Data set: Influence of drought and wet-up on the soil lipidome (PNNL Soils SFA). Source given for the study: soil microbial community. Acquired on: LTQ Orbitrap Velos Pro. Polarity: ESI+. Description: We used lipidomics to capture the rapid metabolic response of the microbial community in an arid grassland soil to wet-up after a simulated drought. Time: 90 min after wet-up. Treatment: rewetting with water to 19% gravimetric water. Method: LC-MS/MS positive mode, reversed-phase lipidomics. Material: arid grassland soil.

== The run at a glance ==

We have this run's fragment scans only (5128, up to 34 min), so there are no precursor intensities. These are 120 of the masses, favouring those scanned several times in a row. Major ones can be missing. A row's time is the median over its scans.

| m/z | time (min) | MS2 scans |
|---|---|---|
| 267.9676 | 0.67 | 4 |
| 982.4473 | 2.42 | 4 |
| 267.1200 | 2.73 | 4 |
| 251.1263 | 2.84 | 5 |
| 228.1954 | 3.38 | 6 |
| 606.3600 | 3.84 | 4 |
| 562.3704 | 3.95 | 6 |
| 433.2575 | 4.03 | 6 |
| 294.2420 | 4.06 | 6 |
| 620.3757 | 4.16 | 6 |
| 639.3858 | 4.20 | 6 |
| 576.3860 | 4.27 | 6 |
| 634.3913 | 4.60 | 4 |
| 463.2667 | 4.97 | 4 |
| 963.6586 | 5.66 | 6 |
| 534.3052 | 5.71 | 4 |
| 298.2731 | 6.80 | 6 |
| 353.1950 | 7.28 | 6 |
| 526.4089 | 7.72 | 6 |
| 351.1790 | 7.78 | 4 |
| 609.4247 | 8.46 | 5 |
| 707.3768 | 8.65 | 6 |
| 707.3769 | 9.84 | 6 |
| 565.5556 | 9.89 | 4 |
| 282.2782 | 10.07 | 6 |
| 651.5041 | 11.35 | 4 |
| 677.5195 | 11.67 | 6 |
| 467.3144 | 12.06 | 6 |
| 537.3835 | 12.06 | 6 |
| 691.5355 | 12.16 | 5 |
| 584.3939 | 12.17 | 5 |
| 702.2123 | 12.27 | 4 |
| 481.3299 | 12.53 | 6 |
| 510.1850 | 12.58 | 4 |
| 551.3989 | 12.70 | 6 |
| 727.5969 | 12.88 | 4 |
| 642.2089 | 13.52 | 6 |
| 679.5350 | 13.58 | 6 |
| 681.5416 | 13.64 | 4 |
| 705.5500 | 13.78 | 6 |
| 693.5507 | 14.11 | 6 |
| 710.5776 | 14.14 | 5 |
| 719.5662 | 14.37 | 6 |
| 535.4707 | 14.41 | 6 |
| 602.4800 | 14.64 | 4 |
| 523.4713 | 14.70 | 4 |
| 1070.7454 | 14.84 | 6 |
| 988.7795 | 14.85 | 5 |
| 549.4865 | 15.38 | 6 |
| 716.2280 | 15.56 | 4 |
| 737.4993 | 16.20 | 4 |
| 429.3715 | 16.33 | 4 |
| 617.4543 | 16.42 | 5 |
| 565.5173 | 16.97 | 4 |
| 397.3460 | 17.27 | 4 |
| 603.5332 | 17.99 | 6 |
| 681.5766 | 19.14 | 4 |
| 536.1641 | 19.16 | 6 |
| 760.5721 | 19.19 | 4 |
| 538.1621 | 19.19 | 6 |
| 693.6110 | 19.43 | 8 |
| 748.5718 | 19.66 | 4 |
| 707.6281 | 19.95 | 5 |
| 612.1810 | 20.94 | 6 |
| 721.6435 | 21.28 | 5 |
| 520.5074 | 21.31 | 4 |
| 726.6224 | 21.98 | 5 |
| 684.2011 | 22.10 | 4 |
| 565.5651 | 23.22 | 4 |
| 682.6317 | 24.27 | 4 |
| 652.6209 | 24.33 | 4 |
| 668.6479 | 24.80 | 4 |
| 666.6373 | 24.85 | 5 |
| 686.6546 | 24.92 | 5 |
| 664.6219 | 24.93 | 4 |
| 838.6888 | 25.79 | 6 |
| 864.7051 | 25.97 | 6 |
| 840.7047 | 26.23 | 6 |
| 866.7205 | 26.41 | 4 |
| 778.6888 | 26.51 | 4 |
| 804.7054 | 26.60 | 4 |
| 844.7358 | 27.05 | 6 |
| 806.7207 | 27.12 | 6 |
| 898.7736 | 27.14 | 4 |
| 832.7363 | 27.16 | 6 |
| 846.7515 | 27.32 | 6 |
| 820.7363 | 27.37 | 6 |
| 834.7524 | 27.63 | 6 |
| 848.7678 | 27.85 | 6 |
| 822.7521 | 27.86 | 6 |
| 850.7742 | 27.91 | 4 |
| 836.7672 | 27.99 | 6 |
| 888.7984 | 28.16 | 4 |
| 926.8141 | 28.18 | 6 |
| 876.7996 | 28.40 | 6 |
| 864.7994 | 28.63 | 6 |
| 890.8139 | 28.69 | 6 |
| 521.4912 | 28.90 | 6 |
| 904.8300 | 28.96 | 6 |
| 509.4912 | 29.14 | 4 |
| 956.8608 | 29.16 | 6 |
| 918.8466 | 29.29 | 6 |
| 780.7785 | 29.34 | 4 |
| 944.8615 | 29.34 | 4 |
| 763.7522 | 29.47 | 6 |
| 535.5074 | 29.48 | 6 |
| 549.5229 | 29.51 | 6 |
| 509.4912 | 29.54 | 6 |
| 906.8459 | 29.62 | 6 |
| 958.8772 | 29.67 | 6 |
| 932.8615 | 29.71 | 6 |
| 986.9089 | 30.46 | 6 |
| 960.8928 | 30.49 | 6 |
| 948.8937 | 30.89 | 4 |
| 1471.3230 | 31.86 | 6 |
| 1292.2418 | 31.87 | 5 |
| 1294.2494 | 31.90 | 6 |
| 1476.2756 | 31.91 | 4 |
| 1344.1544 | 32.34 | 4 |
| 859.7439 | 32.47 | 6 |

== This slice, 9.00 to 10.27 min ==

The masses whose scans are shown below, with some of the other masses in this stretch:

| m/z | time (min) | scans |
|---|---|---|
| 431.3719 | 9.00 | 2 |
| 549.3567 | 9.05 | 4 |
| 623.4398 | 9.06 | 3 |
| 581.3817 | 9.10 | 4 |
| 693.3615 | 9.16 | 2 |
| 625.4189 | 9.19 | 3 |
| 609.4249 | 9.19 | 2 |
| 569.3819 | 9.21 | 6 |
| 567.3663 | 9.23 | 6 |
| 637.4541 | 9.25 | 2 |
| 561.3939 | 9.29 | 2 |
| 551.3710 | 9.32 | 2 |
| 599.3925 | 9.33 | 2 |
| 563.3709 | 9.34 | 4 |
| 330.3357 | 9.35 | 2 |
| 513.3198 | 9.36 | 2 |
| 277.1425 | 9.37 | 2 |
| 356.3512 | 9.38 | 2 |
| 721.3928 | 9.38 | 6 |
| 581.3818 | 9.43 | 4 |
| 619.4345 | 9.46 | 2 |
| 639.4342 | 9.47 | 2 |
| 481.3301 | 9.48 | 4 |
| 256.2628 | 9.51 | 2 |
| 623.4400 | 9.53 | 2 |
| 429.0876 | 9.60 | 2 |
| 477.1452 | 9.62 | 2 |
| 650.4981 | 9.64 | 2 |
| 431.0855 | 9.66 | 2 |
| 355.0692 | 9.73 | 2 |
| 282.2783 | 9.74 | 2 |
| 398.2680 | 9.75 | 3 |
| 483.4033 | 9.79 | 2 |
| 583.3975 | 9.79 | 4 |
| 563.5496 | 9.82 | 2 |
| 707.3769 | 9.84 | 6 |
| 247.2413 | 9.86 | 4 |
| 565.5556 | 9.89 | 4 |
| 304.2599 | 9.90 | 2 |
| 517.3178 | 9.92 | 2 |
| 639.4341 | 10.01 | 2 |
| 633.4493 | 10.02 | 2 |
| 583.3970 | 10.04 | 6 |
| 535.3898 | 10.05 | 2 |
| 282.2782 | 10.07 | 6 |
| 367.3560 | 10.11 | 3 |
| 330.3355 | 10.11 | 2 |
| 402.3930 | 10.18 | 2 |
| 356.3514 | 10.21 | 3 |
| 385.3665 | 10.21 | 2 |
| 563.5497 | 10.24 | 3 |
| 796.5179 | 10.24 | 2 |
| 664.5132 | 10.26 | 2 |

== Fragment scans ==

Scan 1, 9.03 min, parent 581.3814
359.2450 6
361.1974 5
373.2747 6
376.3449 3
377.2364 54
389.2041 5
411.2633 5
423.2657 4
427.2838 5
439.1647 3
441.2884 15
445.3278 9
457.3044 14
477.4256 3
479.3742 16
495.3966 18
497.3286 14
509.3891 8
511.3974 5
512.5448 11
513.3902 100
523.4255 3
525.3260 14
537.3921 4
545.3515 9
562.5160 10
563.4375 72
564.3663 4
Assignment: Tentative composition C36H53O6+. A better scan would help confirm this. Some main peaks are unassigned, so the spectrum may be mixed.

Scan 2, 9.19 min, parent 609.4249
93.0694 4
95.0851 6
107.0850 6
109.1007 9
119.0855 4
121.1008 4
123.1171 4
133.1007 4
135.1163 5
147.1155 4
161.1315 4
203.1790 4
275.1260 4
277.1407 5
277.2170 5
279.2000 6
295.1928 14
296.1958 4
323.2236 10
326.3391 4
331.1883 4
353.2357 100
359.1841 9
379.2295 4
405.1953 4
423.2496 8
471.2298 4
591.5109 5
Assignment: Small ions: 135.1163 C10H15+, 109.1007 C8H13+, 107.0850 C8H11+, 95.0851 C7H11+.

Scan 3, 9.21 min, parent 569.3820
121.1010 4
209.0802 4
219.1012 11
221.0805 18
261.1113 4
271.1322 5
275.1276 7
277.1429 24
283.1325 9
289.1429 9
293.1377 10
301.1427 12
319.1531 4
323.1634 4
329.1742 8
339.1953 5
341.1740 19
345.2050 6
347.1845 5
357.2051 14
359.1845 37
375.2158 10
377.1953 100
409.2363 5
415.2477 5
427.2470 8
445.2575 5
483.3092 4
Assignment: C35H53O6+; most likely C35H52O6 as [M+H]+. No structure assigned. Estimated probability 0.97.
Peak assignments:
- 121.1010 = C9H13+
- 209.0802 = C11H13O4+
- 219.1012 = C13H15O3+
- 221.0805 = C12H13O4+
- 271.1322 = C17H19O3+
- 275.1276 = C16H19O4+
- 277.1429 = C16H21O4+
- 283.1325 = C18H19O3+
- 289.1429 = C17H21O4+
- 293.1377 = C16H21O5+
- 301.1427 = C18H21O4+
- 323.1634 = C21H23O3+
- 329.1742 = C20H25O4+
- 339.1953 = C22H27O3+
- 341.1740 = C21H25O4+
- 345.2050 = C21H29O4+
- 347.1845 = C20H27O5+
- 357.2051 = C22H29O4+
- 359.1845 = C21H27O5+
- 375.2158 = C22H31O5+
- 377.1953 = C21H29O6+
- 409.2363 = C26H33O4+
- 415.2477 = C25H35O5+
- 427.2470 = C26H35O5+
- 445.2575 = C26H37O6+

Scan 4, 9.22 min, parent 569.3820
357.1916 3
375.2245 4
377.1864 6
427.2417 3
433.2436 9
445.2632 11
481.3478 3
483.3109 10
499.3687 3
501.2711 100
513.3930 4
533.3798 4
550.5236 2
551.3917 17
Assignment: Ion formula C35H53O6+; adduct and structure open. A better scan would help confirm this. Some main peaks are unassigned, so the spectrum may be mixed.

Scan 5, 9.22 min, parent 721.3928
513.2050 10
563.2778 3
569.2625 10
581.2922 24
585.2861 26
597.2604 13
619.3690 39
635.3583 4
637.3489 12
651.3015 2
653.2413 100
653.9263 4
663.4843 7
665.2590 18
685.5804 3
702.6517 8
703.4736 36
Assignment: Tentative composition C43H53N4O6+. Some main peaks are unassigned, so the spectrum may be mixed.

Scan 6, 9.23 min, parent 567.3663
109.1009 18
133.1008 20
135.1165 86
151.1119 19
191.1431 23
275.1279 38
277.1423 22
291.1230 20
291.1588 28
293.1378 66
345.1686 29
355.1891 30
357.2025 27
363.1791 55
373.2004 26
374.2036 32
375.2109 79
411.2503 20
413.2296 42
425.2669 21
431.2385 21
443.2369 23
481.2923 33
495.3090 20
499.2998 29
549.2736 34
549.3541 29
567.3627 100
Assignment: Tentative composition C35H51O6+. Estimated probability 0.54.
Peak assignments:
- 109.1009 = C8H13+
- 133.1008 = C10H13+
- 135.1165 = C10H15+
- 151.1119 = C10H15O+
- 191.1431 = C13H19O+
- 275.1279 = C16H19O4+
- 277.1423 = C16H21O4+
- 291.1230 = C16H19O5+
- 291.1588 = C17H23O4+
- 293.1378 = C16H21O5+
- 345.1686 = C20H25O5+
- 355.1891 = C22H27O4+
- 363.1791 = C20H27O6+
- 373.2004 = C22H29O5+
- 411.2503 = C26H35O4+
- 413.2296 = C25H33O5+
- 425.2669 = C27H37O4+
- 481.2923 = C30H41O5+ loss of C5H10O
- 495.3090 = C31H43O5+ loss of C4H8O
- 549.3541 = C35H49O5+ loss of H2O
- 567.3627 = C35H51O6+ (precursor)

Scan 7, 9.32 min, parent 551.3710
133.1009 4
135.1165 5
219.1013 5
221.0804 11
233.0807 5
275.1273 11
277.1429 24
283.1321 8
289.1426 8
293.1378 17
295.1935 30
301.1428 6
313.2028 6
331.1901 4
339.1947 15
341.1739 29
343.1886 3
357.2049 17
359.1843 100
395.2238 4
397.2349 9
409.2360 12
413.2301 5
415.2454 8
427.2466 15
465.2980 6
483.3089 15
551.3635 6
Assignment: Tentative composition C35H51O5+. Estimated probability 0.50.
Peak assignments:
- 133.1009 = C10H13+
- 135.1165 = C10H15+
- 219.1013 = C13H15O3+
- 221.0804 = C12H13O4+
- 233.0807 = C13H13O4+
- 275.1273 = C16H19O4+
- 277.1429 = C16H21O4+
- 283.1321 = C18H19O3+
- 289.1426 = C17H21O4+
- 293.1378 = C16H21O5+
- 301.1428 = C18H21O4+
- 331.1901 = C20H27O4+
- 339.1947 = C22H27O3+
- 341.1739 = C21H25O4+
- 357.2049 = C22H29O4+
- 359.1843 = C21H27O5+
- 397.2349 = C25H33O4+
- 409.2360 = C26H33O4+
- 413.2301 = C25H33O5+
- 415.2454 = C25H35O5+
- 427.2466 = C26H35O5+
- 465.2980 = C30H41O4+ loss of C5H10O
- 483.3089 = C30H43O5+ loss of C5H8

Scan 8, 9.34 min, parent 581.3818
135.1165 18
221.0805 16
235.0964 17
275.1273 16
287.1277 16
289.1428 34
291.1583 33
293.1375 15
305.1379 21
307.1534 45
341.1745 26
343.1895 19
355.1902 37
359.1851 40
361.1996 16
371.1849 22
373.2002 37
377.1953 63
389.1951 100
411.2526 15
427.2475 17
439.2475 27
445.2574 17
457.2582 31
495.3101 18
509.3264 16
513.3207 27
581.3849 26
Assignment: Tentative composition C36H53O6+. Estimated probability 0.88.
Peak assignments:
- 135.1165 = C10H15+
- 221.0805 = C12H13O4+
- 235.0964 = C13H15O4+
- 275.1273 = C16H19O4+
- 287.1277 = C17H19O4+
- 289.1428 = C17H21O4+
- 291.1583 = C17H23O4+
- 293.1375 = C16H21O5+
- 305.1379 = C17H21O5+
- 307.1534 = C17H23O5+
- 341.1745 = C21H25O4+
- 343.1895 = C21H27O4+
- 355.1902 = C22H27O4+
- 359.1851 = C21H27O5+
- 361.1996 = C21H29O5+
- 371.1849 = C22H27O5+
- 373.2002 = C22H29O5+
- 377.1953 = C21H29O6+
- 389.1951 = C22H29O6+
- 411.2526 = C26H35O4+
- 427.2475 = C26H35O5+
- 439.2475 = C27H35O5+
- 445.2574 = C26H37O6+
- 457.2582 = C27H37O6+
- 495.3101 = C31H43O5+ loss of C5H10O
- 509.3264 = C32H45O5+ loss of C4H8O
- 513.3207 = C31H45O6+ loss of C5H8
- 581.3849 = C36H53O6+ (precursor)

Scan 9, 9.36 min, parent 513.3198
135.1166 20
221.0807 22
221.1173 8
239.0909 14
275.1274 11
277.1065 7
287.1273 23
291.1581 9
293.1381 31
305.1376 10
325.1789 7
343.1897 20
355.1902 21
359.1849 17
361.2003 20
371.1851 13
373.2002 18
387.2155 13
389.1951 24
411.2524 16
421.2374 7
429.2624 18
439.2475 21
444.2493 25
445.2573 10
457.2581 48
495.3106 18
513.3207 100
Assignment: Ion formula C31H45O6+; adduct and structure open. Estimated probability 0.99.
Peak assignments:
- 135.1166 = C10H15+
- 221.0807 = C12H13O4+
- 221.1173 = C13H17O3+
- 239.0909 = C12H15O5+
- 275.1274 = C16H19O4+
- 277.1065 = C15H17O5+
- 287.1273 = C17H19O4+
- 291.1581 = C17H23O4+
- 293.1381 = C16H21O5+
- 305.1376 = C17H21O5+
- 325.1789 = C21H25O3+
- 343.1897 = C21H27O4+
- 355.1902 = C22H27O4+
- 359.1849 = C21H27O5+
- 361.2003 = C21H29O5+
- 371.1851 = C22H27O5+
- 373.2002 = C22H29O5+
- 387.2155 = C23H31O5+
- 389.1951 = C22H29O6+
- 411.2524 = C26H35O4+
- 429.2624 = C26H37O5+ loss of C5H8O
- 439.2475 = C27H35O5+ loss of C4H10O
- 444.2493 = C26H36O6+•
- 445.2573 = C26H37O6+ loss of C5H8
- 457.2581 = C27H37O6+ loss of C4H8
- 495.3106 = C31H43O5+ loss of H2O
- 513.3207 = C31H45O6+ (precursor)

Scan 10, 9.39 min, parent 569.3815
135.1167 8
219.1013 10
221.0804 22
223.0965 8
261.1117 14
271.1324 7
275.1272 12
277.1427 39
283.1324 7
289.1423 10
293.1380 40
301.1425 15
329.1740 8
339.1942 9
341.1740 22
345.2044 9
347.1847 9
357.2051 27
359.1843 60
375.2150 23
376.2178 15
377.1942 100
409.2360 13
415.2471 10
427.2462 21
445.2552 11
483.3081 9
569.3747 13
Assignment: C35H53O6+; most likely C35H52O6 as [M+H]+. No structure assigned. Estimated probability 0.95.
Peak assignments:
- 135.1167 = C10H15+
- 219.1013 = C13H15O3+
- 221.0804 = C12H13O4+
- 223.0965 = C12H15O4+
- 261.1117 = C15H17O4+
- 271.1324 = C17H19O3+
- 275.1272 = C16H19O4+
- 277.1427 = C16H21O4+
- 283.1324 = C18H19O3+
- 289.1423 = C17H21O4+
- 293.1380 = C16H21O5+
- 301.1425 = C18H21O4+
- 329.1740 = C20H25O4+
- 339.1942 = C22H27O3+
- 341.1740 = C21H25O4+
- 345.2044 = C21H29O4+
- 347.1847 = C20H27O5+
- 357.2051 = C22H29O4+
- 359.1843 = C21H27O5+
- 375.2150 = C22H31O5+
- 377.1942 = C21H29O6+
- 409.2360 = C26H33O4+
- 415.2471 = C25H35O5+
- 427.2462 = C26H35O5+
- 445.2552 = C26H37O6+
- 483.3081 = C30H43O5+ loss of C5H10O

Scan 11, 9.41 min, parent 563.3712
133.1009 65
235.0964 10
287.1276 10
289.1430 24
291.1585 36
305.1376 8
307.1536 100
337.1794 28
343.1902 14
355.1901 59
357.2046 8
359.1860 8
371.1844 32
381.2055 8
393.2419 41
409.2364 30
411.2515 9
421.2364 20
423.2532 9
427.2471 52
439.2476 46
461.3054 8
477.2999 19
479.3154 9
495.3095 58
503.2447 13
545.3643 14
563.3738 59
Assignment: Tentative composition C36H51O5+. Estimated probability 0.53.
Peak assignments:
- 133.1009 = C10H13+
- 235.0964 = C13H15O4+
- 287.1276 = C17H19O4+
- 289.1430 = C17H21O4+
- 291.1585 = C17H23O4+
- 305.1376 = C17H21O5+
- 307.1536 = C17H23O5+
- 337.1794 = C22H25O3+
- 343.1902 = C21H27O4+
- 355.1901 = C22H27O4+
- 357.2046 = C22H29O4+
- 359.1860 = C21H27O5+
- 371.1844 = C22H27O5+
- 381.2055 = C24H29O4+
- 393.2419 = C26H33O3+
- 409.2364 = C26H33O4+
- 411.2515 = C26H35O4+
- 421.2364 = C27H33O4+
- 423.2532 = C27H35O4+
- 427.2471 = C26H35O5+
- 439.2476 = C27H35O5+
- 461.3054 = C31H41O3+
- 477.2999 = C31H41O4+ loss of C5H10O
- 479.3154 = C31H43O4+ loss of C5H8O
- 495.3095 = C31H43O5+ loss of C5H8
- 563.3738 = C36H51O5+ (precursor)

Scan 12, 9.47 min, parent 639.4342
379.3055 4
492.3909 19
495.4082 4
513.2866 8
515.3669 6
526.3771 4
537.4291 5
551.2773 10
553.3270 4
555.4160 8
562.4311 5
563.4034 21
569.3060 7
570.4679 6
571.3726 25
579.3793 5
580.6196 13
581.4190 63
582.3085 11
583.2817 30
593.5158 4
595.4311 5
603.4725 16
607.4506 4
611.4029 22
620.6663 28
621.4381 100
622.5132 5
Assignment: Tentative composition C38H59N2O6+. Another ion of the same compound would help confirm this.

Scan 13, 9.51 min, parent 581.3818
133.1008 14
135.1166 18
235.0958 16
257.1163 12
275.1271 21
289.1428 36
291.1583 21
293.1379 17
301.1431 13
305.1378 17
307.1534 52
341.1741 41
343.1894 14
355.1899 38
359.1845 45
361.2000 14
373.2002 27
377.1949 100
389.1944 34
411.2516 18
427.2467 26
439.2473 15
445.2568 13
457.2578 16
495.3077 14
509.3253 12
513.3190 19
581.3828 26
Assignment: Tentative composition C36H53O6+. Estimated probability 0.88.
Peak assignments:
- 133.1008 = C10H13+
- 135.1166 = C10H15+
- 235.0958 = C13H15O4+
- 257.1163 = C16H17O3+
- 275.1271 = C16H19O4+
- 289.1428 = C17H21O4+
- 291.1583 = C17H23O4+
- 293.1379 = C16H21O5+
- 301.1431 = C18H21O4+
- 305.1378 = C17H21O5+
- 307.1534 = C17H23O5+
- 341.1741 = C21H25O4+
- 343.1894 = C21H27O4+
- 355.1899 = C22H27O4+
- 359.1845 = C21H27O5+
- 361.2000 = C21H29O5+
- 373.2002 = C22H29O5+
- 377.1949 = C21H29O6+
- 389.1944 = C22H29O6+
- 411.2516 = C26H35O4+
- 427.2467 = C26H35O5+
- 439.2473 = C27H35O5+
- 445.2568 = C26H37O6+
- 457.2578 = C27H37O6+
- 495.3077 = C31H43O5+ loss of C5H10O
- 509.3253 = C32H45O5+ loss of C4H8O
- 513.3190 = C31H45O6+ loss of C5H8
- 581.3828 = C36H53O6+ (precursor)

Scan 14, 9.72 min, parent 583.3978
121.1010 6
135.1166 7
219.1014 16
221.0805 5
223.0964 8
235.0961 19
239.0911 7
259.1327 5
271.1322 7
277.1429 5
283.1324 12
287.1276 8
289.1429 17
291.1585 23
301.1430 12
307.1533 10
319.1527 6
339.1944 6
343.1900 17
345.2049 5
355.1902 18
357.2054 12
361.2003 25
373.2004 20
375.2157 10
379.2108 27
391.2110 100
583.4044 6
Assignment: C36H55O6+; most likely C36H54O6 as [M+H]+. No structure assigned. Estimated probability 0.91.
Peak assignments:
- 121.1010 = C9H13+
- 135.1166 = C10H15+
- 219.1014 = C13H15O3+
- 221.0805 = C12H13O4+
- 223.0964 = C12H15O4+
- 235.0961 = C13H15O4+
- 239.0911 = C12H15O5+
- 259.1327 = C16H19O3+
- 271.1322 = C17H19O3+
- 277.1429 = C16H21O4+
- 283.1324 = C18H19O3+
- 287.1276 = C17H19O4+
- 289.1429 = C17H21O4+
- 291.1585 = C17H23O4+
- 301.1430 = C18H21O4+
- 307.1533 = C17H23O5+
- 319.1527 = C18H23O5+
- 339.1944 = C22H27O3+
- 343.1900 = C21H27O4+
- 345.2049 = C21H29O4+
- 355.1902 = C22H27O4+
- 357.2054 = C22H29O4+
- 361.2003 = C21H29O5+
- 373.2004 = C22H29O5+
- 375.2157 = C22H31O5+
- 379.2108 = C21H31O6+
- 391.2110 = C22H31O6+
- 583.4044 = C36H55O6+ (precursor)

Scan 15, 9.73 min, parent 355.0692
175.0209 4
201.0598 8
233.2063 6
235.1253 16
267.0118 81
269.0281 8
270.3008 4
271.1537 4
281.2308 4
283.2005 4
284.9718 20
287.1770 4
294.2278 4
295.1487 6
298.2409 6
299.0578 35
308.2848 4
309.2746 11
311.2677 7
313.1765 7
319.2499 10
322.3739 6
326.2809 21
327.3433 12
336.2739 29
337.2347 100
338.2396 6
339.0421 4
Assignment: Likely siloxane background ion. A better scan would help confirm this. Estimated probability 0.93.

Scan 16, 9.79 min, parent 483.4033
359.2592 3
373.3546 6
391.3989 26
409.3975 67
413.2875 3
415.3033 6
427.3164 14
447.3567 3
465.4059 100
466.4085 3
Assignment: Tentative composition C29H55O5+. A better scan would help confirm this. Some main peaks are unassigned, so the spectrum may be mixed.

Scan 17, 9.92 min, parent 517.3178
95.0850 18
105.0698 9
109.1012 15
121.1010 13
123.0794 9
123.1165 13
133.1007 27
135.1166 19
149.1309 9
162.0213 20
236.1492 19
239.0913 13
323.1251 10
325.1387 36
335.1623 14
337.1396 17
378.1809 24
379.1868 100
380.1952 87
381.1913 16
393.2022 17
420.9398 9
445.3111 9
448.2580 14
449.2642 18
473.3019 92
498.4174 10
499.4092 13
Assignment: Small ions: 135.1166 C10H15+, 133.1007 C10H13+, 123.1165 C9H15+, 121.1010 C9H13+, 109.1012 C8H13+, 105.0698 C8H9+, 95.0850 C7H11+.

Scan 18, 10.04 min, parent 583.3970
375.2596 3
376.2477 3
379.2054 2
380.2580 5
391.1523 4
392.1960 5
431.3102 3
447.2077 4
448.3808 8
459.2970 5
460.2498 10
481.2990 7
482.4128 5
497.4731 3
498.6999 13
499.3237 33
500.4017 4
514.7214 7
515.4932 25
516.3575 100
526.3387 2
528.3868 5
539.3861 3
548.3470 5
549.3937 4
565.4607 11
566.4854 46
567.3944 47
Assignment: Ion formula C36H55O6+; adduct and structure open. A better scan would help confirm this.

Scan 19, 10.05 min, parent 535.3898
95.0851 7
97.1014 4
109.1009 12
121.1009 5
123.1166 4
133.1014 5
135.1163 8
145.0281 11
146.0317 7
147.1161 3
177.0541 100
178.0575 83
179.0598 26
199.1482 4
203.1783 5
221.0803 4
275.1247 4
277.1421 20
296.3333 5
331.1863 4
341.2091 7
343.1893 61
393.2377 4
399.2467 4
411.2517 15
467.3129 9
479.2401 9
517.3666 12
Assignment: Small ions: 135.1163 C10H15+, 121.1009 C9H13+, 109.1009 C8H13+, 95.0851 C7H11+.

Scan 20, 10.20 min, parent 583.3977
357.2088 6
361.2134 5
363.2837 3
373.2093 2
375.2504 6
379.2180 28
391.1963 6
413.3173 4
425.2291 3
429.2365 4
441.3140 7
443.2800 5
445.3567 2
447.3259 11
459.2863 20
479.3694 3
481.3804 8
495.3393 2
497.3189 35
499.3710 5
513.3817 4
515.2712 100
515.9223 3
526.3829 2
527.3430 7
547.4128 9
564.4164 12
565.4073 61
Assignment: Ion formula C36H55O6+; adduct and structure open. A better scan would help confirm this. Some main peaks are unassigned, so the spectrum may be mixed.

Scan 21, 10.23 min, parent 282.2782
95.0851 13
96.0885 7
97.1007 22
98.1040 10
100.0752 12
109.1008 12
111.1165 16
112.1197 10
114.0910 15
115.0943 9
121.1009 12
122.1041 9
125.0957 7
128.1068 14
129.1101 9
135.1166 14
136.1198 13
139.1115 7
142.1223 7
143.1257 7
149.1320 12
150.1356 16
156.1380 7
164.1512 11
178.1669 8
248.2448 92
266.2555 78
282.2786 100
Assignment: Ion formula C18H36NO+; adduct and structure open.

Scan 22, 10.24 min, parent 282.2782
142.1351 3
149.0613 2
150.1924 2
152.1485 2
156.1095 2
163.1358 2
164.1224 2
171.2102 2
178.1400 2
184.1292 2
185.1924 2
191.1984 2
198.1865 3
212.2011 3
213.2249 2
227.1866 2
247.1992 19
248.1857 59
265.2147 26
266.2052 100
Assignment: Tentative composition C18H36NO+. A better scan would help confirm this. Some main peaks are unassigned, so the spectrum may be mixed.

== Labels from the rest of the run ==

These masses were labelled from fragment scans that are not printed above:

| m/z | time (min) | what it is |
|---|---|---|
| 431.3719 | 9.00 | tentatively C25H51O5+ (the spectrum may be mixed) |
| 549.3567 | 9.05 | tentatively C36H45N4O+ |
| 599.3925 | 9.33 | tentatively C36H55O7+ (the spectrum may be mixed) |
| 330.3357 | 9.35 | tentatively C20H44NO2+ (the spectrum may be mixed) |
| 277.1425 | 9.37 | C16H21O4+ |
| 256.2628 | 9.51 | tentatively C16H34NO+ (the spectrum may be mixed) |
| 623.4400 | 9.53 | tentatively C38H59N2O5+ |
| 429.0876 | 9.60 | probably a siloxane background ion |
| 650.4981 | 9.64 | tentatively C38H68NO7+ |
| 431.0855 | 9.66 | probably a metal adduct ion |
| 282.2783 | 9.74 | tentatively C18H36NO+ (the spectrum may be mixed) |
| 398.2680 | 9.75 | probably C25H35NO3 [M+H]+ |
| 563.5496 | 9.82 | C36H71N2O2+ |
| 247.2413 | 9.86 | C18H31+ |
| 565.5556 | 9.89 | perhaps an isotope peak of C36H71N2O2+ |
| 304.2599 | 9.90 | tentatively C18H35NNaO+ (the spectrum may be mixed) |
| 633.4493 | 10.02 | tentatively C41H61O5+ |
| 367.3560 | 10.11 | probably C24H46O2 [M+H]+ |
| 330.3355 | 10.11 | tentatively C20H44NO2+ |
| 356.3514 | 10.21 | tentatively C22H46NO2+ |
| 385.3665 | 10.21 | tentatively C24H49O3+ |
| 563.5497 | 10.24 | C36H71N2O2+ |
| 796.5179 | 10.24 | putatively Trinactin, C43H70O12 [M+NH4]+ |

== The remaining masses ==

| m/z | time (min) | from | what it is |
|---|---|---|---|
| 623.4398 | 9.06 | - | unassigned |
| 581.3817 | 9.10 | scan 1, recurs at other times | tentatively C36H53O6+ (the spectrum may be mixed) (perhaps background, or a peak's tail) |
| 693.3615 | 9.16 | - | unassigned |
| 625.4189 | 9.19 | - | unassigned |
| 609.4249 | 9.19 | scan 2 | unassigned |
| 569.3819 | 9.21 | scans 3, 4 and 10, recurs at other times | probably C35H52O6 [M+H]+ (perhaps background, or a peak's tail) |
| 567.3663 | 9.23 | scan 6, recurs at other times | tentatively C35H51O6+ (perhaps background, or a peak's tail) |
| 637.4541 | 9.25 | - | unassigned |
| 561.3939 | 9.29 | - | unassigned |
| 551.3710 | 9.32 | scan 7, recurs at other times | tentatively C35H51O5+ (perhaps background, or a peak's tail) |
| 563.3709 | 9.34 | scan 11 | tentatively C36H51O5+ |
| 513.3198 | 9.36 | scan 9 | C31H45O6+ |
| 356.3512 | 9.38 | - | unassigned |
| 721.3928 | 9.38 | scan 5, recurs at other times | tentatively C43H53N4O6+ (the spectrum may be mixed) (perhaps background, or a peak's tail) |
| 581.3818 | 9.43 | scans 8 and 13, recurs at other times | tentatively C36H53O6+ (perhaps background, or a peak's tail) |
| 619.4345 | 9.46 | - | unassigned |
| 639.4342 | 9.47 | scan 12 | tentatively C38H59N2O6+ |
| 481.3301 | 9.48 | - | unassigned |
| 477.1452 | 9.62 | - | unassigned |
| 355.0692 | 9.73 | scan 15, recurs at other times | probably a siloxane background ion (perhaps background, or a peak's tail) |
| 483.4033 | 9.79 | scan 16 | tentatively C29H55O5+ (the spectrum may be mixed) |
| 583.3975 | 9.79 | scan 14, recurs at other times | probably C36H54O6 [M+H]+ (perhaps background, or a peak's tail) |
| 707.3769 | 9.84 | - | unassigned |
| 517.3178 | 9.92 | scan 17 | unassigned |
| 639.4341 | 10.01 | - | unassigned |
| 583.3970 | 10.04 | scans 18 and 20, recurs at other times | probably C36H55O6+ (perhaps background, or a peak's tail) |
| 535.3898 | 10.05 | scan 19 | unassigned |
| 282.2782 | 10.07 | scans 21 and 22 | probably C18H36NO+ |
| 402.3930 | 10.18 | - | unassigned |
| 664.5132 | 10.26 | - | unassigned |